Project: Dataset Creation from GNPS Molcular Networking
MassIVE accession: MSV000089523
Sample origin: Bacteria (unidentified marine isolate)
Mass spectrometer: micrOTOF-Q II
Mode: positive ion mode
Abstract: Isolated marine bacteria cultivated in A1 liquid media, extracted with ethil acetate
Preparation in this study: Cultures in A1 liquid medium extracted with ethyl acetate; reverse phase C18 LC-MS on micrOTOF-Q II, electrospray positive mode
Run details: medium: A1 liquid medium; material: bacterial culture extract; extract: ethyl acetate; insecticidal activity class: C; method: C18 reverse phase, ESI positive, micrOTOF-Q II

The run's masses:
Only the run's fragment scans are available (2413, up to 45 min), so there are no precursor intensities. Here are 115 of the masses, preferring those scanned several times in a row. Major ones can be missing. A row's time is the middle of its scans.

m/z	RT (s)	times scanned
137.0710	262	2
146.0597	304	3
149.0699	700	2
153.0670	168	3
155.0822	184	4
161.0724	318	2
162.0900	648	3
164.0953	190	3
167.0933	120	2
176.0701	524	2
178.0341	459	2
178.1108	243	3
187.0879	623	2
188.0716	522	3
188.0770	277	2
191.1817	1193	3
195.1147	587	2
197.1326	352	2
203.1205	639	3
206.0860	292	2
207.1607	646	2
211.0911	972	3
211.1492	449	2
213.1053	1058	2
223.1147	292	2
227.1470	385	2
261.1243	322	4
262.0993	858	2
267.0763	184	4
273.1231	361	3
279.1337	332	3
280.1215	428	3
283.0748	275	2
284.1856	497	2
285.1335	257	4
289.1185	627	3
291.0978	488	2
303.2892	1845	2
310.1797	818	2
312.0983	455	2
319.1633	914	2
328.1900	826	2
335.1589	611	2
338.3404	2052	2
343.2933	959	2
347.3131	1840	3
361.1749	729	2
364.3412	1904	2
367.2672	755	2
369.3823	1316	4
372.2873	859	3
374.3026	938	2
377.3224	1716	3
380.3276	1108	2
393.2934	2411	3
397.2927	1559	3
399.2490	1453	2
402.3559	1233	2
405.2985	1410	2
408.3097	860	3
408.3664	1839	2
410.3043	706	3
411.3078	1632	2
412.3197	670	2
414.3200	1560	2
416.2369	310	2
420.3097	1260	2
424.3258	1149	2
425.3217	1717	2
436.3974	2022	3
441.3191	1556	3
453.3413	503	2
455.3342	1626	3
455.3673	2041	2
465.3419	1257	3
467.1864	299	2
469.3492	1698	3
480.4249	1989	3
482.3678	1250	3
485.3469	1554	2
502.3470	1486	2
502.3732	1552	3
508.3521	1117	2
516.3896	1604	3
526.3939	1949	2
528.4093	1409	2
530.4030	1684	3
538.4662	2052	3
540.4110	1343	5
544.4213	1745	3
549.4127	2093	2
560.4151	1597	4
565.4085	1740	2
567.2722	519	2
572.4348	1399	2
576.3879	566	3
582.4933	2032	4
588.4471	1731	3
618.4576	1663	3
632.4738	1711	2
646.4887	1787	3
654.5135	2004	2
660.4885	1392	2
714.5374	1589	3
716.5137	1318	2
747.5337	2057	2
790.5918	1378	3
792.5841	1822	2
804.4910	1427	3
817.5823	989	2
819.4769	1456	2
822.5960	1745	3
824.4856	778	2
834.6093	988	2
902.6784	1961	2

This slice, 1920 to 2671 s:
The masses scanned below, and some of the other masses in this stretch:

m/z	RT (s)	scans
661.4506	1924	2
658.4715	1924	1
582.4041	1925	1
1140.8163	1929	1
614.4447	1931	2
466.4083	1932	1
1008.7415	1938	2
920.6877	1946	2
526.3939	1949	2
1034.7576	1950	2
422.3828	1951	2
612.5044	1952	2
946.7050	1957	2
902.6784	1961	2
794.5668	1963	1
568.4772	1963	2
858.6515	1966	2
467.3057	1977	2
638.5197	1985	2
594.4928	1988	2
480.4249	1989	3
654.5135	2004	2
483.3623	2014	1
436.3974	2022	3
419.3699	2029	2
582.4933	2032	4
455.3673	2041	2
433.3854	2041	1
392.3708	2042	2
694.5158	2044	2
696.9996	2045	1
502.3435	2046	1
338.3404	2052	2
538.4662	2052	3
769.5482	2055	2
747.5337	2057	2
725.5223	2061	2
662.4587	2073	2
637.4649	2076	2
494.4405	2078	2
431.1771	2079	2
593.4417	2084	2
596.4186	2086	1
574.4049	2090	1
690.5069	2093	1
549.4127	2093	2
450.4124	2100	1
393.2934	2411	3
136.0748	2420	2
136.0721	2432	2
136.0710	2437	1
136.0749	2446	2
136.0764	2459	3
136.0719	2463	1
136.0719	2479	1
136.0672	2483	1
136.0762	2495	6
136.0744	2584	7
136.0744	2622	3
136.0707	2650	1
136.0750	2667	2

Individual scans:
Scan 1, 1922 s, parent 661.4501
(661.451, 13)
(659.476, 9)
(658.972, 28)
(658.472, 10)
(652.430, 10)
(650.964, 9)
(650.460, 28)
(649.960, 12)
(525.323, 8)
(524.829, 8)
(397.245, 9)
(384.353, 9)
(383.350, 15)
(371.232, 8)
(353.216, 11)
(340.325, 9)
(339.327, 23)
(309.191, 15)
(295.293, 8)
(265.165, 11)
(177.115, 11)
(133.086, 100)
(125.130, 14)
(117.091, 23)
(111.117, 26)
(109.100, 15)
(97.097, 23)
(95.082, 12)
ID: Fragments with one fitting formula: 125.130 C9H17+, 111.117 C8H15+. Candidate ion formulas, none certain: C35H65O11+, score 0.12.

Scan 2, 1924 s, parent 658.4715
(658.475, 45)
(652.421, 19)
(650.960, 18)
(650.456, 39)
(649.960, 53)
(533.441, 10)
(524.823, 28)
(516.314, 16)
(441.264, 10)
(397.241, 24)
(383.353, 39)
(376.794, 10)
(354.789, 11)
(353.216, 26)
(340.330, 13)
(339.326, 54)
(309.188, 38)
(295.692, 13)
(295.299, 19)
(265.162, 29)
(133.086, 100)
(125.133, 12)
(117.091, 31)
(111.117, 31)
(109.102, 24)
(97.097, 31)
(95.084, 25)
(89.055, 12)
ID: Ion formula probably C32H68NO12+.
Candidates for C32H64O12 [M+NH4]+, with the chance of each:
CCCCCCCCCCCC(=O)OCCOCCOCCOCCOCCOCCOCCOCCOCCOCCO: 0.18
something else: 0.82
Annotated peaks:
95.084: C7H11+
109.102: C8H13+
111.117: C8H15+
117.091: C6H13O2+
125.133: C9H17+
133.086: C6H13O3+
265.162: C12H25O6+
295.299: C20H39O+
309.188: C14H29O7+
339.326: C22H43O2+
353.216: C16H33O8+
397.241: C18H37O9+
441.264: C20H41O10+
533.441: C30H61O7+
658.475: C32H68NO12+ precursor

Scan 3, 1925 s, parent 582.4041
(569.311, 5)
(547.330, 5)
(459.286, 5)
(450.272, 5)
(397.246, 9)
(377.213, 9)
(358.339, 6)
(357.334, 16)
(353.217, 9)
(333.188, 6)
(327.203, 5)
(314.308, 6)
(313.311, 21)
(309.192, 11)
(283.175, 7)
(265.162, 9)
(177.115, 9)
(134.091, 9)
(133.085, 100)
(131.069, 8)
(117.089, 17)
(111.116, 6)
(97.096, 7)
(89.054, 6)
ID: Fragments with one fitting formula: 111.116 C8H15+. Candidate ion formulas, none certain: C32H56NO8+, score 0.12.

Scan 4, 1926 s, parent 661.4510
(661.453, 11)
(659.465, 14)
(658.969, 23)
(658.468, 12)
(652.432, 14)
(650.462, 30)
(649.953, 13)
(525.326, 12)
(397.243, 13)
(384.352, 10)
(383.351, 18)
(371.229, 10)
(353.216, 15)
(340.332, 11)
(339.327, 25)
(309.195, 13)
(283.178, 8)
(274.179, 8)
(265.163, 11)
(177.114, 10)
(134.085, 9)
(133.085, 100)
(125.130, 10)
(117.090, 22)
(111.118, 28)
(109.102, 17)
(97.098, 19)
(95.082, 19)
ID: Fragments with one fitting formula: 125.130 C9H17+, 111.118 C8H15+, 109.102 C8H13+. Candidate ion formulas, none certain: C35H65O11+, score 0.14.

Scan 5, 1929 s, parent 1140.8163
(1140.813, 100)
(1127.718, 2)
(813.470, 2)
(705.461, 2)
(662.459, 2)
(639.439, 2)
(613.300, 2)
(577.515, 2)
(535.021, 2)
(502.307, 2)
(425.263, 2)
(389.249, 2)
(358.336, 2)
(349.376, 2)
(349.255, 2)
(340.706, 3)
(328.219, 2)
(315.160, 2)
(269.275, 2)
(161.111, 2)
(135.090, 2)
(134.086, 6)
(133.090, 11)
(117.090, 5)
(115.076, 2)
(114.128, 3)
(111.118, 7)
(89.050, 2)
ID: Ion formula probably C56H118NO21+. A better scan would help confirm this.

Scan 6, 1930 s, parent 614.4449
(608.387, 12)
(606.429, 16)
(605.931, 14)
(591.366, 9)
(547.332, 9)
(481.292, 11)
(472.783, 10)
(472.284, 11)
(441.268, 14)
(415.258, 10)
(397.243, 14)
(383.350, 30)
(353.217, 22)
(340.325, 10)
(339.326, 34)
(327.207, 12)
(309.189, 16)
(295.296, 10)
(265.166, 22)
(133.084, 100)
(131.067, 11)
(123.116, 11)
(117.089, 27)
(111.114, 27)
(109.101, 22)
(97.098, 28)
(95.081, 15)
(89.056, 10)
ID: Ion formula probably C30H64NO11+.
Annotated peaks:
109.101: C8H13+
111.114: C8H15+
117.089: C6H13O2+
123.116: C9H15+
133.084: C6H13O3+
295.296: C20H39O+
309.189: C14H29O7+
327.207: C25H27+
353.217: C16H33O8+
397.243: C18H37O9+
441.268: C20H41O10+

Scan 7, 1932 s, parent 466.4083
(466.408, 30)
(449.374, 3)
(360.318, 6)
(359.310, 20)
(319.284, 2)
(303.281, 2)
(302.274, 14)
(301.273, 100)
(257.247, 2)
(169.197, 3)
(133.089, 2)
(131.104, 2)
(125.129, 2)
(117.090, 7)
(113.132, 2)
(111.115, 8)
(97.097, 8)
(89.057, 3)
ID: Likely formula C25H52O6 ([M+NH4]+, ion C25H56NO6+). Some main peaks are unassigned, so the spectrum may be mixed.

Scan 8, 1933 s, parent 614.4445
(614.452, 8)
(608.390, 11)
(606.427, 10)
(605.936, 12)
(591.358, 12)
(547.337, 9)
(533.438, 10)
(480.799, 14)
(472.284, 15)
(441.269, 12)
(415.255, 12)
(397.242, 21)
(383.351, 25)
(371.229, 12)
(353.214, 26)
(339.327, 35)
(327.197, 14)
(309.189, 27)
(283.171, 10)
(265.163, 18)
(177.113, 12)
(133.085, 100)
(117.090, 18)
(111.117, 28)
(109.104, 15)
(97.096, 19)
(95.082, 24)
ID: Ion formula probably C30H64NO11+.
Annotated peaks:
111.117: C8H15+
117.090: C6H13O2+
133.085: C6H13O3+
177.113: C8H17O4+
265.163: C12H25O6+
309.189: C14H29O7+
353.214: C16H33O8+
371.229: C16H35O9+
397.242: C18H37O9+
415.255: C18H39O10+
441.269: C20H41O10+

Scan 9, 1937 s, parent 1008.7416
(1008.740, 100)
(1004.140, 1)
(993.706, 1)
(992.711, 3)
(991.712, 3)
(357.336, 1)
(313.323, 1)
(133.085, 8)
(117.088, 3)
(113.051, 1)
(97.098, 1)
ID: Ion formula probably C50H106NO18+.
Annotated peaks:
133.085: C6H13O3+
357.336: C22H45O3+
991.712: C50H103O18+ (NH3 lost)
992.711: C49H102NO18+ (CH4 lost)
1008.740: C50H106NO18+ precursor

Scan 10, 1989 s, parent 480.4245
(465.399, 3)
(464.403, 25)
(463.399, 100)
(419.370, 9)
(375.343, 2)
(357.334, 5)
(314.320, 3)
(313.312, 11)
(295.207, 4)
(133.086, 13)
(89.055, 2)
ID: Likely formula C26H54O6 ([M+NH4]+, ion C26H58NO6+). Class: Organooxygen compounds.
Candidates for C26H54O6 [M+NH4]+, with the chance of each:
2-[2-[2-[2-(2-hexadecoxyethoxy)ethoxy]ethoxy]ethoxy]ethanol, CCCCCCCCCCCCCCCCOCCOCCOCCOCCOCCO: 0.46
something else: 0.54
Annotated peaks:
419.370: C24H51O5+ (C2H7NO lost)
463.399: C26H55O6+ (NH3 lost)

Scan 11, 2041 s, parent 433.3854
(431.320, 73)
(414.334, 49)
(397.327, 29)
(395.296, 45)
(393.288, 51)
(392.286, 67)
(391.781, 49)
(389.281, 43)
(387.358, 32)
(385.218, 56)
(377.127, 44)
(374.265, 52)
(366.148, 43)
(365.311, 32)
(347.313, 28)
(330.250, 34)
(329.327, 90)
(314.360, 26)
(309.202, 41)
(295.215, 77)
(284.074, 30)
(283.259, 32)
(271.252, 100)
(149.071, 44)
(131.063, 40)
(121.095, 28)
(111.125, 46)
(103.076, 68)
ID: Fragments with one fitting formula: 121.095 C4H13N2O2+.

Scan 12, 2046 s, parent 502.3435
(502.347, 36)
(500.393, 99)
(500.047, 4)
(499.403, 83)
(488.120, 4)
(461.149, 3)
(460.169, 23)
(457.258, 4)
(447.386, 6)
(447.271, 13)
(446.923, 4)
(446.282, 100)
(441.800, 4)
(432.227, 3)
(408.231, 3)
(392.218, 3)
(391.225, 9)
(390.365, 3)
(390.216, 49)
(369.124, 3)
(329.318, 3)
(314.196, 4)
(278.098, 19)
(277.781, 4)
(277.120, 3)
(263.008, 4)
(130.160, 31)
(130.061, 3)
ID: Losses from the precursor: C4H8 to 446.282. Fragments with one fitting formula: 130.160 C8H20N+.

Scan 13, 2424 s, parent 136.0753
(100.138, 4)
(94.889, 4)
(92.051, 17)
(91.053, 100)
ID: Composition C8H10NO+; not identified further.
Annotated peaks:
91.053: C7H7+ (CH3NO lost)
92.051: C6H6N+ (C2H4O lost)

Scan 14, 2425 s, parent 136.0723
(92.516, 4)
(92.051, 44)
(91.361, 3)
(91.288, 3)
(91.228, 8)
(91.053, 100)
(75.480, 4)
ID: Ion formula probably C6H11NNaO+. A better scan would help confirm this.

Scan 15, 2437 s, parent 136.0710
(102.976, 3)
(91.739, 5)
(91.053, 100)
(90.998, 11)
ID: Ion formula probably C3H10N3O3+. A better scan would help confirm this. Some main peaks are unassigned, so the spectrum may be mixed.

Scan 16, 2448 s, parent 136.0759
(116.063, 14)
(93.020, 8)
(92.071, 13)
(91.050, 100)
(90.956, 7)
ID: Ion formula probably C8H10NO+. Some main peaks are unassigned, so the spectrum may be mixed.

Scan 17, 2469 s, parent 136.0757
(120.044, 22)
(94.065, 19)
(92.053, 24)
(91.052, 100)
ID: Composition C8H10NO+; not identified further.
Annotated peaks:
91.052: C7H7+ (CH3NO lost)
94.065: C6H8N+ (C2H2O lost)
120.044: C7H6NO+ (CH4 lost)

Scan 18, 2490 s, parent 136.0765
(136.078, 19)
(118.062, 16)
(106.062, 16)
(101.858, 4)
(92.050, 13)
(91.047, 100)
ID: Ion formula probably C8H10NO+. Some main peaks are unassigned, so the spectrum may be mixed.

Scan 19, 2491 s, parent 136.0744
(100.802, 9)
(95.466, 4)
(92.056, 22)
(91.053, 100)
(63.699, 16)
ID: Composition C8H10NO+; not identified further. A better scan would help confirm this.
Annotated peaks:
91.053: C7H7+ (CH3NO lost)

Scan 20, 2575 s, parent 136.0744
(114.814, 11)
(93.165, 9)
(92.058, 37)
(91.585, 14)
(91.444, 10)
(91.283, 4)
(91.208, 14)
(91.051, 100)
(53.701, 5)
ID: Ion formula probably C8H10NO+. A better scan would help confirm this. Some main peaks are unassigned, so the spectrum may be mixed.

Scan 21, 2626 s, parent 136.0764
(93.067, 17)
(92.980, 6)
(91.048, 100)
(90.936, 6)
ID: Ion formula probably C8H10NO+. A better scan would help confirm this. Some main peaks are unassigned, so the spectrum may be mixed.

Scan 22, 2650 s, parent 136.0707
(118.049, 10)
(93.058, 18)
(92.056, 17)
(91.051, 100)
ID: Likely formula C3H9N3O3 ([M+H]+, ion C3H10N3O3+). A better scan would help confirm this.
Candidates for C3H9N3O3 [M+H]+, with the chance of each:
1,3,5-triazinane-1,3,5-triol, ON1CN(O)CN(O)C1: 0.42
something else: 0.58
Annotated peaks:
91.051: C2H7N2O2+ (CH3NO lost)

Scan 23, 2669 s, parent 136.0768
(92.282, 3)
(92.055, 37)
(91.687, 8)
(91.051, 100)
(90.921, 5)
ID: Ion formula probably C8H10NO+. Some main peaks are unassigned, so the spectrum may be mixed.

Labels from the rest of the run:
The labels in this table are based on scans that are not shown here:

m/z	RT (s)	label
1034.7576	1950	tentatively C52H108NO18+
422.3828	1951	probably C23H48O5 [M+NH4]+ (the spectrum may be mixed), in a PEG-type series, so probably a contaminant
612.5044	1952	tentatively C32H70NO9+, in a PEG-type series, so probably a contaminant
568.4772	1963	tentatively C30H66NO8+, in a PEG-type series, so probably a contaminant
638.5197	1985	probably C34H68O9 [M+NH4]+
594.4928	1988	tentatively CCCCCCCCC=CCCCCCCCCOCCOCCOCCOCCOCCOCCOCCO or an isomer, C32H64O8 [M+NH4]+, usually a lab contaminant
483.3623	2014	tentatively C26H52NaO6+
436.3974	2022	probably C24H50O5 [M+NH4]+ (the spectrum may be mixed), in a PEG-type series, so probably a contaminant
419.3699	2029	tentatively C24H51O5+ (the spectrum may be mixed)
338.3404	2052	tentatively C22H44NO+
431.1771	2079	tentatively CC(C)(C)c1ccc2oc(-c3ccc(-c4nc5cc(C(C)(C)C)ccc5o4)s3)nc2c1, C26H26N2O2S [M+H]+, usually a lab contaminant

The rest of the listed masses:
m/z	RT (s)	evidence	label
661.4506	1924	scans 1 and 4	no label
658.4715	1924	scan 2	tentatively C32H68NO12+
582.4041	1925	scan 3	no label
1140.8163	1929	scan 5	tentatively C56H118NO21+
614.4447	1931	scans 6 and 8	tentatively C30H64NO11+
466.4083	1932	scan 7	probably C25H52O6 [M+NH4]+ (the spectrum may be mixed)
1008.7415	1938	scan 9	tentatively C50H106NO18+
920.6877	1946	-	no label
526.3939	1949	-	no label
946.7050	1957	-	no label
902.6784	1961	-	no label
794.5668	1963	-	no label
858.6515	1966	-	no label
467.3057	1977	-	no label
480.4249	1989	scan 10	probably C26H54O6 [M+NH4]+, in a PEG-type series, so probably a contaminant
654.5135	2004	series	likely an ethoxylated polymer, in a series with steps of C2H4O
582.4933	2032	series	likely an ethoxylated polymer, in a series with steps of C2H4O
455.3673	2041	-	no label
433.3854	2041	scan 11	no label
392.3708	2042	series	likely an ethoxylated polymer, in a series with steps of C2H4O
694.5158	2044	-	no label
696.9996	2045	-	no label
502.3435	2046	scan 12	no label
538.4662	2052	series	likely an ethoxylated polymer, in a series with steps of C2H4O
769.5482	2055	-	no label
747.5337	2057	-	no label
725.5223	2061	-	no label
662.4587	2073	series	likely an ethoxylated polymer, in a series with steps of C2H4O
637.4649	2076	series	likely an ethoxylated polymer, in a series with steps of C2H4O
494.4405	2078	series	likely an ethoxylated polymer, in a series with steps of C2H4O
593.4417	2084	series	likely an ethoxylated polymer, in a series with steps of C2H4O
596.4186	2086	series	likely an ethoxylated polymer, in a series with steps of C2H4O
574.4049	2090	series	likely an ethoxylated polymer, in a series with steps of C2H4O
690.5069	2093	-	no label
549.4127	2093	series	likely an ethoxylated polymer, in a series with steps of C2H4O
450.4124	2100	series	likely an ethoxylated polymer, in a series with steps of C2H4O
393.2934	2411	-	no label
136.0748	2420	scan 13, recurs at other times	C8H10NO+ (perhaps background, or a peak's tail)
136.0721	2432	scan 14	tentatively C6H11NNaO+
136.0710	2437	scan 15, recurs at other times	tentatively C3H10N3O3+ (the spectrum may be mixed) (perhaps background, or a peak's tail)
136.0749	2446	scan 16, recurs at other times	tentatively C8H10NO+ (the spectrum may be mixed) (perhaps background, or a peak's tail)
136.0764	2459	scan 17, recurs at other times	C8H10NO+ (perhaps background, or a peak's tail)
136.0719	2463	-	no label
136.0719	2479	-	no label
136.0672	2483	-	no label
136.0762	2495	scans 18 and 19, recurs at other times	tentatively C8H10NO+ (the spectrum may be mixed) (perhaps background, or a peak's tail)
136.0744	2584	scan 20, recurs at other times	tentatively C8H10NO+ (the spectrum may be mixed) (perhaps background, or a peak's tail)
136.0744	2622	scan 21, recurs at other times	tentatively C8H10NO+ (the spectrum may be mixed) (perhaps background, or a peak's tail)
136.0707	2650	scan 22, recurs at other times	probably C3H9N3O3 [M+H]+ (perhaps background, or a peak's tail)
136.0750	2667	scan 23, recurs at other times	tentatively C8H10NO+ (the spectrum may be mixed) (perhaps background, or a peak's tail)